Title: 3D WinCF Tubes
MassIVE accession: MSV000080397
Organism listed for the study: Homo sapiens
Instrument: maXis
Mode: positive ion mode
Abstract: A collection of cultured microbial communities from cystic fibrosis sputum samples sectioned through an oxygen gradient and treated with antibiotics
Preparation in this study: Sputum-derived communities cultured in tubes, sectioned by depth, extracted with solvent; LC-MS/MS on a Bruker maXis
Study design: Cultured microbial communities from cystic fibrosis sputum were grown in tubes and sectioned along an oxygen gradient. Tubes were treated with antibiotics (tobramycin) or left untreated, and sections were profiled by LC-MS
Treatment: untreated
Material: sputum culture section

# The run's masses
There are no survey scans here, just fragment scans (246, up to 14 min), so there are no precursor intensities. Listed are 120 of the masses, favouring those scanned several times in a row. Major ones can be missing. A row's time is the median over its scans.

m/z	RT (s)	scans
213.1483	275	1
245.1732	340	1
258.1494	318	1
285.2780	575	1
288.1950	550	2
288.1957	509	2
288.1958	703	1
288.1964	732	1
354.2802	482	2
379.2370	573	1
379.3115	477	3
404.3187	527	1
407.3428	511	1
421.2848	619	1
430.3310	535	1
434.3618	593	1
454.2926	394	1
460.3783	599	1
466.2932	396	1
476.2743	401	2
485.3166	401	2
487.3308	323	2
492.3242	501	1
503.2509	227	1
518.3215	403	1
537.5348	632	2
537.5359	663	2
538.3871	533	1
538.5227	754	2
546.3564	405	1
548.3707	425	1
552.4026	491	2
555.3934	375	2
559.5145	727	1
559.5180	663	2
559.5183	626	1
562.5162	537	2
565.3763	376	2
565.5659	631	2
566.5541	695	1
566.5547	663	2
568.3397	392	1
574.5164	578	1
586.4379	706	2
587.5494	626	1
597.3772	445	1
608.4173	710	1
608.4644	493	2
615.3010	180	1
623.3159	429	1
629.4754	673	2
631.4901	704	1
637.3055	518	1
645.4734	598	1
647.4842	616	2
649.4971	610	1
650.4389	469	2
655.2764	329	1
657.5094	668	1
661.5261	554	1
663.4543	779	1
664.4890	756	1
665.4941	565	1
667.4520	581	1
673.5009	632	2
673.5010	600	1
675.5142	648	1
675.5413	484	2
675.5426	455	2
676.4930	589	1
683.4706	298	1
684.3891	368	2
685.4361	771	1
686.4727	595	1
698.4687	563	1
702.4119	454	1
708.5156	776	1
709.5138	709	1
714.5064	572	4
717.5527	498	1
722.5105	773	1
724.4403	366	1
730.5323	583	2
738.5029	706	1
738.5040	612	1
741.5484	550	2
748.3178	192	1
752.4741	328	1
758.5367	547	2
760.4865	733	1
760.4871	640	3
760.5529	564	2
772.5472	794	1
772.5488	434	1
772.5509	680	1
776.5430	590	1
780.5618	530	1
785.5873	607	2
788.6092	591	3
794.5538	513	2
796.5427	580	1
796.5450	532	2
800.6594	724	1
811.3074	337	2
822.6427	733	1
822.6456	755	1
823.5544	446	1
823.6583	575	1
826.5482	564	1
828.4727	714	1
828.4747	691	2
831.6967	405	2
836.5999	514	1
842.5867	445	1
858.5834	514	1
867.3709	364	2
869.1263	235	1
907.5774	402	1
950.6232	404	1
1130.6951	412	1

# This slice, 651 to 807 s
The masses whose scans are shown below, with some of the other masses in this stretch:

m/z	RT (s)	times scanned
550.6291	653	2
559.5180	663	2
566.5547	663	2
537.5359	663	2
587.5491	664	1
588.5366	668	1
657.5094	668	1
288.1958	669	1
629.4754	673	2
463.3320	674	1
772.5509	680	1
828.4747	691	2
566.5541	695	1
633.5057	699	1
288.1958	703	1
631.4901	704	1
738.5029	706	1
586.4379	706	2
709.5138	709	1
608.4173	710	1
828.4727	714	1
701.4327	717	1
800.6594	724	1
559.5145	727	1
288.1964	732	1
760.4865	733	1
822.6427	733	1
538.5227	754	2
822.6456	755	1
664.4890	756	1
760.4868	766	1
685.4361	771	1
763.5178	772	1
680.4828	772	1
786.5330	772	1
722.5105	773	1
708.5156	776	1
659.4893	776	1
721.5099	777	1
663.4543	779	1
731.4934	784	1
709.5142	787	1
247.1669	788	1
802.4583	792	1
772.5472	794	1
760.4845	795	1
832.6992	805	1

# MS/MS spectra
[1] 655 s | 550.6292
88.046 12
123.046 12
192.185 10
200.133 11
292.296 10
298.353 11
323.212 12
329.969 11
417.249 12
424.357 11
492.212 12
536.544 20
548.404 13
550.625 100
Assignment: Tentative composition C38H80N+. This scan alone may not settle the call. Some main peaks are unassigned, so the spectrum may be mixed.

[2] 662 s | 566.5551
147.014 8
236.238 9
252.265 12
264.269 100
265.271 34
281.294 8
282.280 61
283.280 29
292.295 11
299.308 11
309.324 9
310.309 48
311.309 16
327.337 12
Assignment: Likely the lipid Cer 36:1;O2 (C36H71NO3, [M+H]+). This scan alone may not settle the call. Estimated probability 0.70.
Peak formulas, by exact mass: 236.238: C16H30N+ | 264.269: C18H34N+ | 282.280: C18H36NO+ | 310.309: C20H40NO+

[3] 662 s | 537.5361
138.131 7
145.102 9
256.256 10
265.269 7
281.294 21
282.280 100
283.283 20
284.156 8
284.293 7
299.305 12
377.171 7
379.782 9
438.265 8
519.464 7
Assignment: Likely formula C34H68N2O2 ([M+H]+, ion C34H69N2O2+). This scan alone may not settle the call. Estimated probability 0.70.
Chance of each structure for C34H68N2O2 [M+H]+: N-[2-(hexadecanoylamino)ethyl]hexadecanamide, CCCCCCCCCCCCCCCC(=O)NCCNC(=O)CCCCCCCCCCCCCCC: 0.24 | 2-hexyl-N-[2-(2-hexyldecanoylamino)ethyl]decanamide, CCCCCCCCC(CCCCCC)C(=O)NCCNC(=O)C(CCCCCC)CCCCCCCC: 0.03 | not listed: 0.73
Peak formulas, by exact mass: 145.102: C11H13+ | 281.294: C18H37N2+ | 282.280: C18H36NO+ | 284.293: C18H38NO+ | 299.305: C18H39N2O+

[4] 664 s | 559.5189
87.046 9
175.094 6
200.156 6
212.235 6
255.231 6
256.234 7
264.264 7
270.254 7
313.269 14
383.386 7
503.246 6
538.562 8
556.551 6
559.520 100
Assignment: Comes out with scan 3, and the two masses fit one molecule, C34H68N2O2, as [M+H]+ there and [M+Na]+ here. That would make the ion C34H68N2NaO2+.

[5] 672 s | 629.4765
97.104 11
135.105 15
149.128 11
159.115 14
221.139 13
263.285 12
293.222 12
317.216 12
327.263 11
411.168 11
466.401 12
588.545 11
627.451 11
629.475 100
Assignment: Tentative composition C37H66NaO6+. Another ion of the same compound would help confirm this.

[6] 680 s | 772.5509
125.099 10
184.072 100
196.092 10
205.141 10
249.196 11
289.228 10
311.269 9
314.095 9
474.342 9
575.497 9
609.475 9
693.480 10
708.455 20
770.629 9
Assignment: A weak lead: PC 34:3;O, C42H78NO9P, [M+H]+. Estimated probability 0.57.
Peak formulas, by exact mass: 205.141: C10H21O4+ | 693.480: C40H70O7P+

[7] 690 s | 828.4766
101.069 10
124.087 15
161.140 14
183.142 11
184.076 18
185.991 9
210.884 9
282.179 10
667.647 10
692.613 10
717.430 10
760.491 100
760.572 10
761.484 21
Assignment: By mass alone: 161.140 C6H17N4O+, 101.069 C4H9N2O+.

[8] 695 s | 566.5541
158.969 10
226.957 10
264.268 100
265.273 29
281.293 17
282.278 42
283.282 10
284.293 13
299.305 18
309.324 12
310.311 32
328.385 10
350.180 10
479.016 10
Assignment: A weak lead: Cer 36:1;O2, C36H71NO3, [M+H]+. Estimated probability 0.57.
Peak formulas, by exact mass: 264.268: C18H34N+ | 282.278: C18H36NO+ | 284.293: C18H38NO+ | 310.311: C20H40NO+

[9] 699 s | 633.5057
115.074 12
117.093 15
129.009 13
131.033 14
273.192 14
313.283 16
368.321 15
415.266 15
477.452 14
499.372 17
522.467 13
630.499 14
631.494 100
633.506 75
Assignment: Tentative composition C34H69N2O8+. This scan alone may not settle the call.

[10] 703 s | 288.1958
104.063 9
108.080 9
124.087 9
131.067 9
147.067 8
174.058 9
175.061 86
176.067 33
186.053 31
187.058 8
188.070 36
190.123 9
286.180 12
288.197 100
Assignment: Ion formula C18H26NO2+; adduct and structure open. Estimated probability 0.97. Likely class: Quinolines and derivatives.
Peak formulas, by exact mass: 108.080: C7H10N+ loss of C11H16O2 | 188.070: C11H10NO2+ loss of C7H16 | 190.123: C12H16NO+ loss of C6H10O | 288.197: C18H26NO2+ precursor

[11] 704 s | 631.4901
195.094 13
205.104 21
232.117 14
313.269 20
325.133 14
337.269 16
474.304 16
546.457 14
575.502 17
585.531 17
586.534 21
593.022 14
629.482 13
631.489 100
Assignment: Tentative composition C39H67O6+. This scan alone may not settle the call. Some main peaks are unassigned, so the spectrum may be mixed.

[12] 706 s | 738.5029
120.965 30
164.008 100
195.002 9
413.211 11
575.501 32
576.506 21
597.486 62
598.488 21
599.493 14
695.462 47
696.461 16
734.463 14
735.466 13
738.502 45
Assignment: Likely formula C39H74NO8P ([M+Na]+, ion C39H74NNaO8P+). Estimated probability 0.91. Likely class: Glycerophospholipids.
Peak formulas, by exact mass: 164.008: C2H8NNaO4P+ | 195.002: C3H9NaO6P+ | 695.462: C37H69NaO8P+ loss of C2H5N | 696.461: C36H68NNaO8P+ loss of C3H6 | 738.502: C39H74NNaO8P+ precursor

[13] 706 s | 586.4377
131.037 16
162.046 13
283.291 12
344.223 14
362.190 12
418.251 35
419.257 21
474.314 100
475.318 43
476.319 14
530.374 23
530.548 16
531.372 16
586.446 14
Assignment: Tentative composition C38H56N3O2+. This scan alone may not settle the call. Estimated probability 0.73.
Peak formulas, by exact mass: 418.251: C26H32N3O2+ loss of C12H24 | 474.314: C30H40N3O2+ loss of C8H16 | 530.374: C34H48N3O2+ loss of C4H8

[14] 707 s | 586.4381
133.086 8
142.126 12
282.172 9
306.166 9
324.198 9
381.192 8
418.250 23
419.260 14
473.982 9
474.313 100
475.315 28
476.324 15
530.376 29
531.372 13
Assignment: Tentative composition C38H56N3O2+. This scan alone may not settle the call. Estimated probability 0.73.
Peak formulas, by exact mass: 418.250: C26H32N3O2+ loss of C12H24 | 474.313: C30H40N3O2+ loss of C8H16 | 476.324: C30H42N3O2+ loss of C8H14 | 530.376: C34H48N3O2+ loss of C4H8

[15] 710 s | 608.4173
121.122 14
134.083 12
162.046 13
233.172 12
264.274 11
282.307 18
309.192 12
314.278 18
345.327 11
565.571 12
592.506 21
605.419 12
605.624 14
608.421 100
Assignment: Tentative composition C38H55N3NaO2+. Another ion of the same compound would help confirm this.

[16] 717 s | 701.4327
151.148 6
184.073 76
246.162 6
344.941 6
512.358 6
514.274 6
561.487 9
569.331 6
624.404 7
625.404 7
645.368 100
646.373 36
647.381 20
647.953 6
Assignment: Neutral losses: C4H8 to 645.368. By mass alone: 151.148 C11H19+. Candidate ion formulas, none certain: C37H62N2NaO9+, score 0.11.

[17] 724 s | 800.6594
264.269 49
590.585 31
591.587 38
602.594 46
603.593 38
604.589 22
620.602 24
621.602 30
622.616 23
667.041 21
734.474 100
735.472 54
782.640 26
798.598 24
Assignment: Tentative composition C46H90NO9+.

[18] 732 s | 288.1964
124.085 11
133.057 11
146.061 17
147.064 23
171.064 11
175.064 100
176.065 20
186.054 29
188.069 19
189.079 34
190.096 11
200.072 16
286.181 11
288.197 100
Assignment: Ion formula C18H26NO2+; adduct and structure open.

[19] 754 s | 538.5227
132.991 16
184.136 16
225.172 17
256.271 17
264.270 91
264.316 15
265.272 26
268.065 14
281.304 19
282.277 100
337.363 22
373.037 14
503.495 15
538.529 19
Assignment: Ion formula C34H68NO3+; adduct and structure open. This scan alone may not settle the call. Some main peaks are unassigned, so the spectrum may be mixed.

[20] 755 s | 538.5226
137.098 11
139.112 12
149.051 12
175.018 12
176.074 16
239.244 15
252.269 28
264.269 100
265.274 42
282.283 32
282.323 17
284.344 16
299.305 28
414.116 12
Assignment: A weak lead: Cer 34:1;O2, C34H67NO3, [M+H]+.

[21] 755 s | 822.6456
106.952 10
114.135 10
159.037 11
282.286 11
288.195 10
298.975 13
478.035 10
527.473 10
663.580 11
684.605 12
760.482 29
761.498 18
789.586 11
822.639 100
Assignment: Tentative composition C48H88NO9+. Another ion of the same compound would help confirm this.

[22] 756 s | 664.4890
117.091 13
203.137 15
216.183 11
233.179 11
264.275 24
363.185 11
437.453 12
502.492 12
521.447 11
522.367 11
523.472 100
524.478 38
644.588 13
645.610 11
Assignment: phosphatidylethanolamine; PE 30:0; C35H70NO8P; [M+H]+. Only the total of carbons and double bonds is known.
Peak formulas, by exact mass: 117.091: C6H13O2+ | 523.472: C33H63O4+ loss of C2H8NO4P

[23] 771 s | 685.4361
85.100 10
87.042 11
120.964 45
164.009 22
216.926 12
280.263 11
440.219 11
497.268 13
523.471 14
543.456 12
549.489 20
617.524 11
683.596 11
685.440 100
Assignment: Ion formula C42H63NaO4P+; adduct and structure open. Another ion of the same compound would help confirm this.

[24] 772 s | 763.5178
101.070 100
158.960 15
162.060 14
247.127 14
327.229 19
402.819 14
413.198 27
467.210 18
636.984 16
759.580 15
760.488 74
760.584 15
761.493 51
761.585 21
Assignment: Tentative composition C42H77NaO8P+. Another ion of the same compound would help confirm this. Some main peaks are unassigned, so the spectrum may be mixed.

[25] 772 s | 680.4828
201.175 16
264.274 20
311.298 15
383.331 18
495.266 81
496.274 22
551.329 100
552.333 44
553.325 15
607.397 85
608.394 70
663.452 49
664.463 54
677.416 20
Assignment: [M+NH4]+ of C42H63O4P, probably Tris(2,4-di-tert-butylphenyl)phosphate, CC(C)(C)c1ccc(OP(=O)(Oc2ccc(C(C)(C)C)cc2C(C)(C)C)Oc2ccc(C(C)(C)C)cc2C(C)(C)C)c(C(C)(C)C)c1. Estimated probability 0.73. Likely class: Organic phosphoric acids and derivatives. This scan alone may not settle the call.
Chance of each structure for C42H63O4P [M+NH4]+: Tris(2,4-di-tert-butylphenyl)phosphate, CC(C)(C)c1ccc(OP(=O)(Oc2ccc(C(C)(C)C)cc2C(C)(C)C)Oc2ccc(C(C)(C)C)cc2C(C)(C)C)c(C(C)(C)C)c1: 0.73 | not listed: 0.27
Peak formulas, by exact mass: 383.331: C27H43O+ | 495.266: C30H40O4P+ loss of C12H27N | 551.329: C34H48O4P+ loss of C8H19N | 663.452: C42H64O4P+ loss of NH3

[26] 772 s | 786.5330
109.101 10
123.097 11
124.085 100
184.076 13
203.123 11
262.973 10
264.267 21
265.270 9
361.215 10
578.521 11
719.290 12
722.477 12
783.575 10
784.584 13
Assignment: By mass alone: 109.101 C8H13+.

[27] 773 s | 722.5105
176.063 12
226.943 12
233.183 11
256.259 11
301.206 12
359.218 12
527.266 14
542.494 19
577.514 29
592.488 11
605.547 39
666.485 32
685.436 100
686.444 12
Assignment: Tentative composition C39H74NNaO7P+. Another ion of the same compound would help confirm this.

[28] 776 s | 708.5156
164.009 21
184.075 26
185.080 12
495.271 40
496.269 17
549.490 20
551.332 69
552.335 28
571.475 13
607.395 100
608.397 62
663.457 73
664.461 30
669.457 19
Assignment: Neutral losses: C2H7N to 663.457. Candidate ion formulas, none certain: C37H75NO9P+, score 0.44.

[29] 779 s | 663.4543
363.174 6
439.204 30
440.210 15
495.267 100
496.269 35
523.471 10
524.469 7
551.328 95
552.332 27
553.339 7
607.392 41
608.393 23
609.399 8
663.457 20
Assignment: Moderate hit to Tris(2,4-di-tert-butylphenyl)phosphate, CC(C)(C)c1ccc(OP(=O)(Oc2ccc(C(C)(C)C)cc2C(C)(C)C)Oc2ccc(C(C)(C)C)cc2C(C)(C)C)c(C(C)(C)C)c1; C42H63O4P as [M+H]+. The formula is firmer than the structure.
Peak formulas, by exact mass: 439.204: C26H32O4P+ | 495.267: C30H40O4P+ loss of C12H24 | 551.328: C34H48O4P+ loss of C8H16 | 553.339: C34H50O4P+ loss of C8H14 | 607.392: C38H56O4P+ loss of C4H8 | 663.457: C42H64O4P+ precursor

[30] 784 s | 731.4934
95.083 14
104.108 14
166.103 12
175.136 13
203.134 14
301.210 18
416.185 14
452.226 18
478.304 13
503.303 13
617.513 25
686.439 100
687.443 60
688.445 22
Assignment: By mass alone: 104.108 C5H14NO+.

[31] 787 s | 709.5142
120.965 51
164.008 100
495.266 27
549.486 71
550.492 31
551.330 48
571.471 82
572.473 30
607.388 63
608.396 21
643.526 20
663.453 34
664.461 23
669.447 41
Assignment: Unassigned.

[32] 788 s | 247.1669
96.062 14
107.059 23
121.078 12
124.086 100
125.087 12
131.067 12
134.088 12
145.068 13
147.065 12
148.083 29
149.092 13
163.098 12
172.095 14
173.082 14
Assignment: Tentative composition C12H19N6+. This scan alone may not settle the call. Some main peaks are unassigned, so the spectrum may be mixed.

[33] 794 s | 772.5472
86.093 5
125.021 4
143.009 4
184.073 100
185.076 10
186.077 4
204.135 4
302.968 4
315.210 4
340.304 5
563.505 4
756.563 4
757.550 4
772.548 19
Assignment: A weak lead: PC 34:3;O, C42H78NO9P, [M+H]+. Estimated probability 0.64.

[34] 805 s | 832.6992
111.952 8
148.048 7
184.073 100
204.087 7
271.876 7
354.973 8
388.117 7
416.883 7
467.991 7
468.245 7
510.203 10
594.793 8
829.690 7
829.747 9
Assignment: A weak lead: SM 42:1;O3, C47H95N2O7P, [M+H]+. The selected precursor is its M+1 isotope peak. Estimated probability 0.63.

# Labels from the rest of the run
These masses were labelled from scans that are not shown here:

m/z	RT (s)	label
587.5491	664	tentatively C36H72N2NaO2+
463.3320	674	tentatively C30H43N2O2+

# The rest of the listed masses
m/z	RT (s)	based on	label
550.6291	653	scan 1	tentatively C38H80N+ (the spectrum may be mixed)
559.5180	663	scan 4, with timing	probably [M+Na]+ of the molecule that gives 537.5359 (C34H68N2O2)
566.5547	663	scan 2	likely Cer 36:1;O2, C36H71NO3 [M+H]+
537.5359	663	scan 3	probably C34H68N2O2 [M+H]+
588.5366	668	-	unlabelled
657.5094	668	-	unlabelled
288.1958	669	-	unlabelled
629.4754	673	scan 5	tentatively C37H66NaO6+
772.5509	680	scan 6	tentatively PC 34:3;O, C42H78NO9P [M+H]+
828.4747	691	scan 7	unlabelled
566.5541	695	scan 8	tentatively Cer 36:1;O2, C36H71NO3 [M+H]+
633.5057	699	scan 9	tentatively C34H69N2O8+
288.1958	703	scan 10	C18H26NO2+
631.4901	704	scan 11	tentatively C39H67O6+ (the spectrum may be mixed)
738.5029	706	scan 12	probably C39H74NO8P [M+Na]+
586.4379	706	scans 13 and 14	tentatively C38H56N3O2+
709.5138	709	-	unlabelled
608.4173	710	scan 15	tentatively C38H55N3NaO2+
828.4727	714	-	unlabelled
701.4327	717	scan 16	unlabelled
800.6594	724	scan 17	tentatively C46H90NO9+
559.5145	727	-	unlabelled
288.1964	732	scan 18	probably C18H26NO2+
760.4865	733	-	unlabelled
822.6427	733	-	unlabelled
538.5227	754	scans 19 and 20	tentatively Cer 34:1;O2, C34H67NO3 [M+H]+
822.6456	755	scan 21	tentatively C48H88NO9+
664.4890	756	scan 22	PE 30:0, C35H70NO8P [M+H]+
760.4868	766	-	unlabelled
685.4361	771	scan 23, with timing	probably [M+Na]+ of the molecule that gives 680.4828 (likely Tris(2,4-di-tert-butylphenyl)phosphate), usually a lab contaminant
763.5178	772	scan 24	tentatively C42H77NaO8P+ (the spectrum may be mixed)
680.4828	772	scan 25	likely Tris(2,4-di-tert-butylphenyl)phosphate, C42H63O4P [M+NH4]+, usually a lab contaminant
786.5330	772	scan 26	unlabelled
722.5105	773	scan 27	tentatively C39H74NNaO7P+
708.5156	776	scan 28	unlabelled
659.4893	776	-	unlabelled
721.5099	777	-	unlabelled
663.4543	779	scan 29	tentatively Tris(2,4-di-tert-butylphenyl)phosphate or an isomer, C42H63O4P [M+H]+, usually a lab contaminant
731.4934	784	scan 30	unlabelled
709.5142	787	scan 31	unlabelled
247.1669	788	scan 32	tentatively C12H19N6+ (the spectrum may be mixed)
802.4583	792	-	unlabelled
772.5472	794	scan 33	tentatively PC 34:3;O, C42H78NO9P [M+H]+
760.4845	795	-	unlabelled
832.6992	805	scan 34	perhaps an isotope peak of C47H96N2O7P+

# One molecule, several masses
- At 663 s, 2 masses probably come from one molecule, C34H68N2O2: 537.5359 [M+H]+ and 559.5180 [M+Na]+.
- At 772 s, 2 masses probably come from one molecule, likely Tris(2,4-di-tert-butylphenyl)phosphate (C42H63O4P), usually a lab contaminant: 680.4828 [M+NH4]+ and 685.4361 [M+Na]+.